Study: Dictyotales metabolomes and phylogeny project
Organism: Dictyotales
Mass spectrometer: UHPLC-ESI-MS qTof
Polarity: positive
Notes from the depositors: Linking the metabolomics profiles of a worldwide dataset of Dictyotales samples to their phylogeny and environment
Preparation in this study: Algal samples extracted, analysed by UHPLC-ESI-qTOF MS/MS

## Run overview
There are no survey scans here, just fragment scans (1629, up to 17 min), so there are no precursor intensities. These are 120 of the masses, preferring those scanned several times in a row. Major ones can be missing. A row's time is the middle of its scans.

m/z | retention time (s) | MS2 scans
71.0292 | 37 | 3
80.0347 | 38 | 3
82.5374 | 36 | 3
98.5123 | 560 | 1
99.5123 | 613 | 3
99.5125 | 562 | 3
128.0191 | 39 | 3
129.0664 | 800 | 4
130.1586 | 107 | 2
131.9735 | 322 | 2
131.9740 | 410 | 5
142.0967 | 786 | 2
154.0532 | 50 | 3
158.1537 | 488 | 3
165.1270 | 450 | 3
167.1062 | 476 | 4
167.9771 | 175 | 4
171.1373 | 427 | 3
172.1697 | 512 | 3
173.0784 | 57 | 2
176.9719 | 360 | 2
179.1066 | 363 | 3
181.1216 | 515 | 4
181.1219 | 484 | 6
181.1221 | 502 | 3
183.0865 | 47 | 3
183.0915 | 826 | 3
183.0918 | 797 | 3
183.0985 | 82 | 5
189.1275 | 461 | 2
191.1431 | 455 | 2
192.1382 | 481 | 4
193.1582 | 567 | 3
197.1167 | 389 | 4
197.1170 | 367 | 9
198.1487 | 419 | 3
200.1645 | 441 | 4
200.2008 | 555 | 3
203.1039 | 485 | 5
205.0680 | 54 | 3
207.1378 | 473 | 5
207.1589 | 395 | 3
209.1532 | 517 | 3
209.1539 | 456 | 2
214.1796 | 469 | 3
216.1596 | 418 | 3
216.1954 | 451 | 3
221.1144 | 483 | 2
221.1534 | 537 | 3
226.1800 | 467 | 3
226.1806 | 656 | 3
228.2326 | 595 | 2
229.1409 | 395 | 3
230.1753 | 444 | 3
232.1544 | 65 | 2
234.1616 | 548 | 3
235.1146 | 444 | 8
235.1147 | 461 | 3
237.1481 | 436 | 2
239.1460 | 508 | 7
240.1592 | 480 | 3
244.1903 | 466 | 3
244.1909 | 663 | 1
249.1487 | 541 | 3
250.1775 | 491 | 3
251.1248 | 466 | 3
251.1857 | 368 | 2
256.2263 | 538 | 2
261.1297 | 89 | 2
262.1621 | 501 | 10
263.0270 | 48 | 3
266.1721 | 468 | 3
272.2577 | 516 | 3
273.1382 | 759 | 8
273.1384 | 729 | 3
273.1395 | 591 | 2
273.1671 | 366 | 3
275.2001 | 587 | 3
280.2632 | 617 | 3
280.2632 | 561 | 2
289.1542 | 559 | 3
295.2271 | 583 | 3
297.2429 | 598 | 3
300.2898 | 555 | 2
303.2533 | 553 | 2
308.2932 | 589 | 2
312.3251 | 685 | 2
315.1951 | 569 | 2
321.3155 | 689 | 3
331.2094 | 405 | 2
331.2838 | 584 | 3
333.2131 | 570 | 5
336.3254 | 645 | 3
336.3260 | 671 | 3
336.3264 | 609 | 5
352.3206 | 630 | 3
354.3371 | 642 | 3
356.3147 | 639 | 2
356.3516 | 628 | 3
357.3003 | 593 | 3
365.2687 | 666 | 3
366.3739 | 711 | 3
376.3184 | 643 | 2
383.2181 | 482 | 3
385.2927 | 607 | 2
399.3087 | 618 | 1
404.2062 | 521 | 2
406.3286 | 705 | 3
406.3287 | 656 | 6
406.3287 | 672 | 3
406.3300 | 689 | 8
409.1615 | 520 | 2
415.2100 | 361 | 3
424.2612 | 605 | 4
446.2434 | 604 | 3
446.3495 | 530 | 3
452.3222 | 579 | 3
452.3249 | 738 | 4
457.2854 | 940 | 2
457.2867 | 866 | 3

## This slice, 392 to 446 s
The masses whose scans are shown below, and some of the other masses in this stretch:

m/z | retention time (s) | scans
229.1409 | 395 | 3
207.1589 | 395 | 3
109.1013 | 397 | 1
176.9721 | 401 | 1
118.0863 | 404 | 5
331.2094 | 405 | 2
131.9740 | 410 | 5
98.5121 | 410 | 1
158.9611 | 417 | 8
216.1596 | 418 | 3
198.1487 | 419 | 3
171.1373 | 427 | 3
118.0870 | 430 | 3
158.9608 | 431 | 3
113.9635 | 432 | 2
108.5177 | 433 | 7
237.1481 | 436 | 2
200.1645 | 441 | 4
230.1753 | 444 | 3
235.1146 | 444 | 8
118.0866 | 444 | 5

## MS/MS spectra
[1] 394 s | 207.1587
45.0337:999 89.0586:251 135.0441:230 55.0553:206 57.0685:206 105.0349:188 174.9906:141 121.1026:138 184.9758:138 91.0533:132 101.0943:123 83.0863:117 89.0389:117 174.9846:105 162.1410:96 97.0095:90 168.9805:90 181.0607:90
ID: C10H23O4+; most likely C10H22O4 as [M+H]+. No structure assigned.

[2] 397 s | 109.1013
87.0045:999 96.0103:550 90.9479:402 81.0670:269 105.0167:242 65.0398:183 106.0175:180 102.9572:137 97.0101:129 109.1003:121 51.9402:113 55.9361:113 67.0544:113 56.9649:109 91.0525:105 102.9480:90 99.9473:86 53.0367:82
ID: Ion formula probably C8H13+. May be an in-source fragment. Some main peaks are unassigned, so the spectrum may be mixed.

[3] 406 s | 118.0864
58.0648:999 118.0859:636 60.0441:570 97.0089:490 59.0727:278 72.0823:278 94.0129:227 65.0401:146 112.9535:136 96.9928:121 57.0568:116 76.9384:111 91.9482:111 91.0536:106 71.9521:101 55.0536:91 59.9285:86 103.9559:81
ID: Composition C5H12NO2+; not identified further. Likely class: Carboxylic acids and derivatives.
Peak formulas, by exact mass:
  m/z 55.0536 C4H7+
  m/z 58.0648 C3H8N+
  m/z 60.0441 C2H6NO+
  m/z 118.0859 precursor

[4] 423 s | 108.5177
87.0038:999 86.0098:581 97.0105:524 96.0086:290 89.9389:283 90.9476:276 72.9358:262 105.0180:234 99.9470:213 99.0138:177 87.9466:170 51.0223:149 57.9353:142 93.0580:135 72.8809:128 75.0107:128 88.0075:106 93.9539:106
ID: No annotation.

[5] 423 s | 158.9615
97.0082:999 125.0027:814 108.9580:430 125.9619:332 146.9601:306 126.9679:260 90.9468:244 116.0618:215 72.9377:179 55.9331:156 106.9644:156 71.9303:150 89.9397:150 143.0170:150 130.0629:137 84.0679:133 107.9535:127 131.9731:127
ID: Likely salt cluster ion.

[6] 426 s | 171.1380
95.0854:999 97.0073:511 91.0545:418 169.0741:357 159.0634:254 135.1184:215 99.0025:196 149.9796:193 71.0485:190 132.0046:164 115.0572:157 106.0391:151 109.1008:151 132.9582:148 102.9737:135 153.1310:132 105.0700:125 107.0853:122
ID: C10H19O2+; most likely C10H18O2 as [M+H]+. No structure assigned. Some main peaks are unassigned, so the spectrum may be mixed.

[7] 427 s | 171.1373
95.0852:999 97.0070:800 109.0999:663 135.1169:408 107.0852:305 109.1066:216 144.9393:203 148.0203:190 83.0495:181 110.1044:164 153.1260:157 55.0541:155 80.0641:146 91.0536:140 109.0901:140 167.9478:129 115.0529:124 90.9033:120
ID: C10H19O2+; most likely C10H18O2 as [M+H]+. No structure assigned.

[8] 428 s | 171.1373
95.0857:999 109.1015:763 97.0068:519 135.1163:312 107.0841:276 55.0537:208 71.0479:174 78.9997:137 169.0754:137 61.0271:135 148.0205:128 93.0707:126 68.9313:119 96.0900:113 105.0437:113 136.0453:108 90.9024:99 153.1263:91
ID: C10H19O2+; most likely C10H18O2 as [M+H]+. No structure assigned.
Peak formulas, by exact mass:
  m/z 55.0537 C4H7+
  m/z 93.0707 C7H9+
  m/z 95.0857 C7H11+
  m/z 109.1015 C8H13+
  m/z 135.1163 C10H15+
Chance of each structure for C10H18O2 [M+H]+:
  delta-Decalactone, CCCCCC1CCCC(=O)O1, p=0.25
  gamma-Decalactone, CCCCCCC1CCC(=O)O1, p=0.06
  something else, p=0.69

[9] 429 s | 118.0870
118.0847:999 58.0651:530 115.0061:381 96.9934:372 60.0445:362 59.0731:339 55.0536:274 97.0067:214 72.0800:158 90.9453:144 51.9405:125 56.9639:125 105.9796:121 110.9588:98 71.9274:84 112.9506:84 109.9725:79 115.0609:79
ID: Neutral losses: C2H4O2 to 58.0651. By mass alone: 72.0800 C4H10N+, 60.0445 C2H6NO+, 58.0651 C3H8N+, 55.0536 C4H7+.

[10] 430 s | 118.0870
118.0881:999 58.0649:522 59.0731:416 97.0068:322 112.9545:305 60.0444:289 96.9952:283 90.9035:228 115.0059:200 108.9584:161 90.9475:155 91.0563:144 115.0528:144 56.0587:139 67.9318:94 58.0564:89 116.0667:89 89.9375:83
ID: Neutral losses: C2H4O2 to 58.0649. By mass alone: 60.0444 C2H6NO+, 58.0649 C3H8N+.

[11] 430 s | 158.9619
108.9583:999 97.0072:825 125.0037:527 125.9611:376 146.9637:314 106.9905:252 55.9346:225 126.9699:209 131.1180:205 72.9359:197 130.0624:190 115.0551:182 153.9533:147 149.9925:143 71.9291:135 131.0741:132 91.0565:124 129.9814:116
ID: Likely salt cluster ion.

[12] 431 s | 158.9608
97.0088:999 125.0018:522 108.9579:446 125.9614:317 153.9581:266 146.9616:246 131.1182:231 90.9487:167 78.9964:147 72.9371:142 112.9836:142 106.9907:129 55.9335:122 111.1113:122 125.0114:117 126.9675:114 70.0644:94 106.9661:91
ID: Likely inorganic or metal-containing ion.

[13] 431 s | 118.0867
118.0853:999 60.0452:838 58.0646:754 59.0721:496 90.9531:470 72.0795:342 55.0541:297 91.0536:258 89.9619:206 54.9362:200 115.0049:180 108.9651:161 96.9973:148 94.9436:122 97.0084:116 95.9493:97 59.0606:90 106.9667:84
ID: Composition C5H12NO2+; not identified further. This scan alone may not settle the call.

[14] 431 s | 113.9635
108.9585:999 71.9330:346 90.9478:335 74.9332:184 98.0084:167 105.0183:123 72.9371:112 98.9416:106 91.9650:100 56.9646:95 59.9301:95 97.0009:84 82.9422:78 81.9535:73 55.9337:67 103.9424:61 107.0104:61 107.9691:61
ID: Likely inorganic or metal-containing ion.

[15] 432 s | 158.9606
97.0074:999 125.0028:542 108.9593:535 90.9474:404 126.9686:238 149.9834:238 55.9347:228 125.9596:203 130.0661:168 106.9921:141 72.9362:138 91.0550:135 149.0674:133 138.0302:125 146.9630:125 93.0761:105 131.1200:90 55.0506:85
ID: Likely inorganic or metal-containing ion.

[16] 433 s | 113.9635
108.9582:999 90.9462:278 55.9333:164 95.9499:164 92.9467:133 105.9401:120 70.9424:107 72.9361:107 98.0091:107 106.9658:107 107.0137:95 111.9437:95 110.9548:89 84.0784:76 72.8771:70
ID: Likely inorganic or metal-containing ion.

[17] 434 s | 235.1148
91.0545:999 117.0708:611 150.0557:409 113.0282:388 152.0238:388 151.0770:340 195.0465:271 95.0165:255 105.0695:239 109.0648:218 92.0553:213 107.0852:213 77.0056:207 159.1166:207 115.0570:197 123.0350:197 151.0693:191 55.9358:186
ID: By mass alone: 159.1166 C12H15+, 107.0852 C8H11+, 105.0695 C8H9+, 91.0545 C7H7+.

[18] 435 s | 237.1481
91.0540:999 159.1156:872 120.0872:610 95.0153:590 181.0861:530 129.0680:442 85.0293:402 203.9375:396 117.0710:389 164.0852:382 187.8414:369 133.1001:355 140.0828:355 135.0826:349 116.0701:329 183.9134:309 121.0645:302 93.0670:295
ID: Neutral losses: C4H8 to 181.0861. By mass alone: 91.0540 C7H7+, 85.0293 C4H5O2+.

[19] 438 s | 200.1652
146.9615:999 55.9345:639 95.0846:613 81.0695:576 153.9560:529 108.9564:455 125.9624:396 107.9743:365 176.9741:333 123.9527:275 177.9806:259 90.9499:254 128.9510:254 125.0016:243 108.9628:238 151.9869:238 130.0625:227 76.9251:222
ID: Ion formula probably C11H22NO2+. This scan alone may not settle the call. Some main peaks are unassigned, so the spectrum may be mixed.

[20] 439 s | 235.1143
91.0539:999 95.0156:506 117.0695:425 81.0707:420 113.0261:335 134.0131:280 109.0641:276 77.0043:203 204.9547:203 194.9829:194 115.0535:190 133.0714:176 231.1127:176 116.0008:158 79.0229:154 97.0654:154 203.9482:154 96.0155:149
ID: By mass alone: 117.0695 C9H9+, 115.0535 C9H7+, 97.0654 C6H9O+, 91.0539 C7H7+, 81.0707 C6H9+.

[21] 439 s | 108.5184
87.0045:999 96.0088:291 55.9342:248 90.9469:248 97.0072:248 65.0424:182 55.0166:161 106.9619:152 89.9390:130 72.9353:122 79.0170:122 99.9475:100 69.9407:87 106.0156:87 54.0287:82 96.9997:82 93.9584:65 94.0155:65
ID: No confident match or formula.

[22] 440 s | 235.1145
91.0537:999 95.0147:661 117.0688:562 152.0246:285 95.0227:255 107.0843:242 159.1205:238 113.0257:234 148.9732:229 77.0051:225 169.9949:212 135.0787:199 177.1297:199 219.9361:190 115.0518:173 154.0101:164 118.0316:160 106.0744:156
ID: By mass alone: 91.0537 C7H7+.

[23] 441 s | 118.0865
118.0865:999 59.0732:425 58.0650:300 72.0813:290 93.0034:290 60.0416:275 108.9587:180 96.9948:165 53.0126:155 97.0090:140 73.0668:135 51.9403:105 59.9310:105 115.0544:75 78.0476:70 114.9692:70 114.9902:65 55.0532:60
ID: Ion formula probably C5H12NO2+.

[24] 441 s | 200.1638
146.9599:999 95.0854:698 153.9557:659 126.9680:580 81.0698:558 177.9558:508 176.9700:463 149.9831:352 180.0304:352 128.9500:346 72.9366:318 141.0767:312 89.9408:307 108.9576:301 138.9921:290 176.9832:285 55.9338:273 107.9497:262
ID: Ion formula probably C11H22NO2+. Some main peaks are unassigned, so the spectrum may be mixed.

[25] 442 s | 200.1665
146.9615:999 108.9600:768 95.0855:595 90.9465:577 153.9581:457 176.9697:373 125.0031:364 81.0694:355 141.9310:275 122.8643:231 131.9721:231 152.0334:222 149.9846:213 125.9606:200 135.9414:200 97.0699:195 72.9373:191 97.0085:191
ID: No confident match or formula.

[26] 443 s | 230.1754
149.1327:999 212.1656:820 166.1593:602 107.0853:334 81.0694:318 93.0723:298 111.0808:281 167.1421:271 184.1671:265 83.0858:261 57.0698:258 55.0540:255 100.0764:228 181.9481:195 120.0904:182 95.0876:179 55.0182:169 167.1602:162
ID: Composition C12H24NO3+; not identified further.
Peak formulas, by exact mass:
  m/z 55.0182 C3H3O+
  m/z 55.0540 C4H7+
  m/z 57.0698 C4H9+
  m/z 81.0694 C6H9+
  m/z 83.0858 C6H11+
  m/z 107.0853 C8H11+
  m/z 111.0808 C7H11O+
  m/z 149.1327 C11H17+
  m/z 166.1593 C11H20N+
  m/z 167.1421 C11H19O+
  m/z 212.1656 C12H22NO2+

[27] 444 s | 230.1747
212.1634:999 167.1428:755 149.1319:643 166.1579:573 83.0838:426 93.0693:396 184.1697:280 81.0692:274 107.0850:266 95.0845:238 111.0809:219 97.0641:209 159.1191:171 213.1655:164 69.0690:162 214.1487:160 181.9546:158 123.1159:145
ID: C12H24NO3+; most likely C12H23NO3 as [M+H]+. No structure assigned.
Peak formulas, by exact mass:
  m/z 69.0690 C5H9+
  m/z 81.0692 C6H9+
  m/z 93.0693 C7H9+
  m/z 95.0845 C7H11+
  m/z 97.0641 C6H9O+
  m/z 107.0850 C8H11+
  m/z 111.0809 C7H11O+
  m/z 123.1159 C9H15+
  m/z 149.1319 C11H17+
  m/z 167.1428 C11H19O+
  m/z 184.1697 C11H22NO+
  m/z 212.1634 C12H22NO2+

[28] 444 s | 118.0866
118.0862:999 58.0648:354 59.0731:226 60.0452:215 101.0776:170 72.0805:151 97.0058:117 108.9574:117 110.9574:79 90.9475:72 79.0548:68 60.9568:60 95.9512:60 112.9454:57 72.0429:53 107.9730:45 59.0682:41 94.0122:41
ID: Neutral losses: CH2O2 to 72.0805, C2H4O2 to 58.0648. By mass alone: 72.0805 C4H10N+, 60.0452 C2H6NO+, 58.0648 C3H8N+. Candidate ion formulas, none certain: C5H12NO2+, score 0.17.

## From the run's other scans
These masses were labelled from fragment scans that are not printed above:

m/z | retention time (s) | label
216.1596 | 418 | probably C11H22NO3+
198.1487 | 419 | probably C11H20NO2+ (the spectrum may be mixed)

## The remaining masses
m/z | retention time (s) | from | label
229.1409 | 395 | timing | probably [M+Na]+ of the molecule that gives 207.1589 (C10H22O4)
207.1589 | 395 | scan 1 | probably C10H22O4 [M+H]+
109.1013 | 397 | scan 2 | tentatively C8H13+ (the spectrum may be mixed)
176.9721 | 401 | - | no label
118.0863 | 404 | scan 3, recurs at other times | C5H12NO2+ (perhaps background, or a peak's tail)
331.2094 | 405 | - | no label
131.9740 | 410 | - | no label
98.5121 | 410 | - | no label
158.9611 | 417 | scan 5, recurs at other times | probably a salt cluster ion (perhaps background, or a peak's tail)
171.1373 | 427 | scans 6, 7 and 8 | probably C10H18O2 [M+H]+ (the spectrum may be mixed)
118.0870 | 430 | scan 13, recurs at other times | probably C5H12NO2+ (perhaps background, or a peak's tail)
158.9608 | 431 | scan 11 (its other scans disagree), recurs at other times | probably a salt cluster ion (perhaps background, or a peak's tail)
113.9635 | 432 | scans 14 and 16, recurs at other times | probably an inorganic or metal-containing ion (perhaps background, or a peak's tail)
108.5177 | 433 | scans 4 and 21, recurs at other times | no label (perhaps background, or a peak's tail)
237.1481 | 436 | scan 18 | no label
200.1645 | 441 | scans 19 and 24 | tentatively C11H22NO2+ (the spectrum may be mixed)
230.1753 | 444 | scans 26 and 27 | probably C12H23NO3 [M+H]+
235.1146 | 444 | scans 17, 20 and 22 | no label
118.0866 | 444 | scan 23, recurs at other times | tentatively C5H12NO2+ (perhaps background, or a peak's tail)

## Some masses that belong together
- At 395 s, 2 masses probably come from one molecule, C10H22O4: 207.1589 [M+H]+ and 229.1409 [M+Na]+.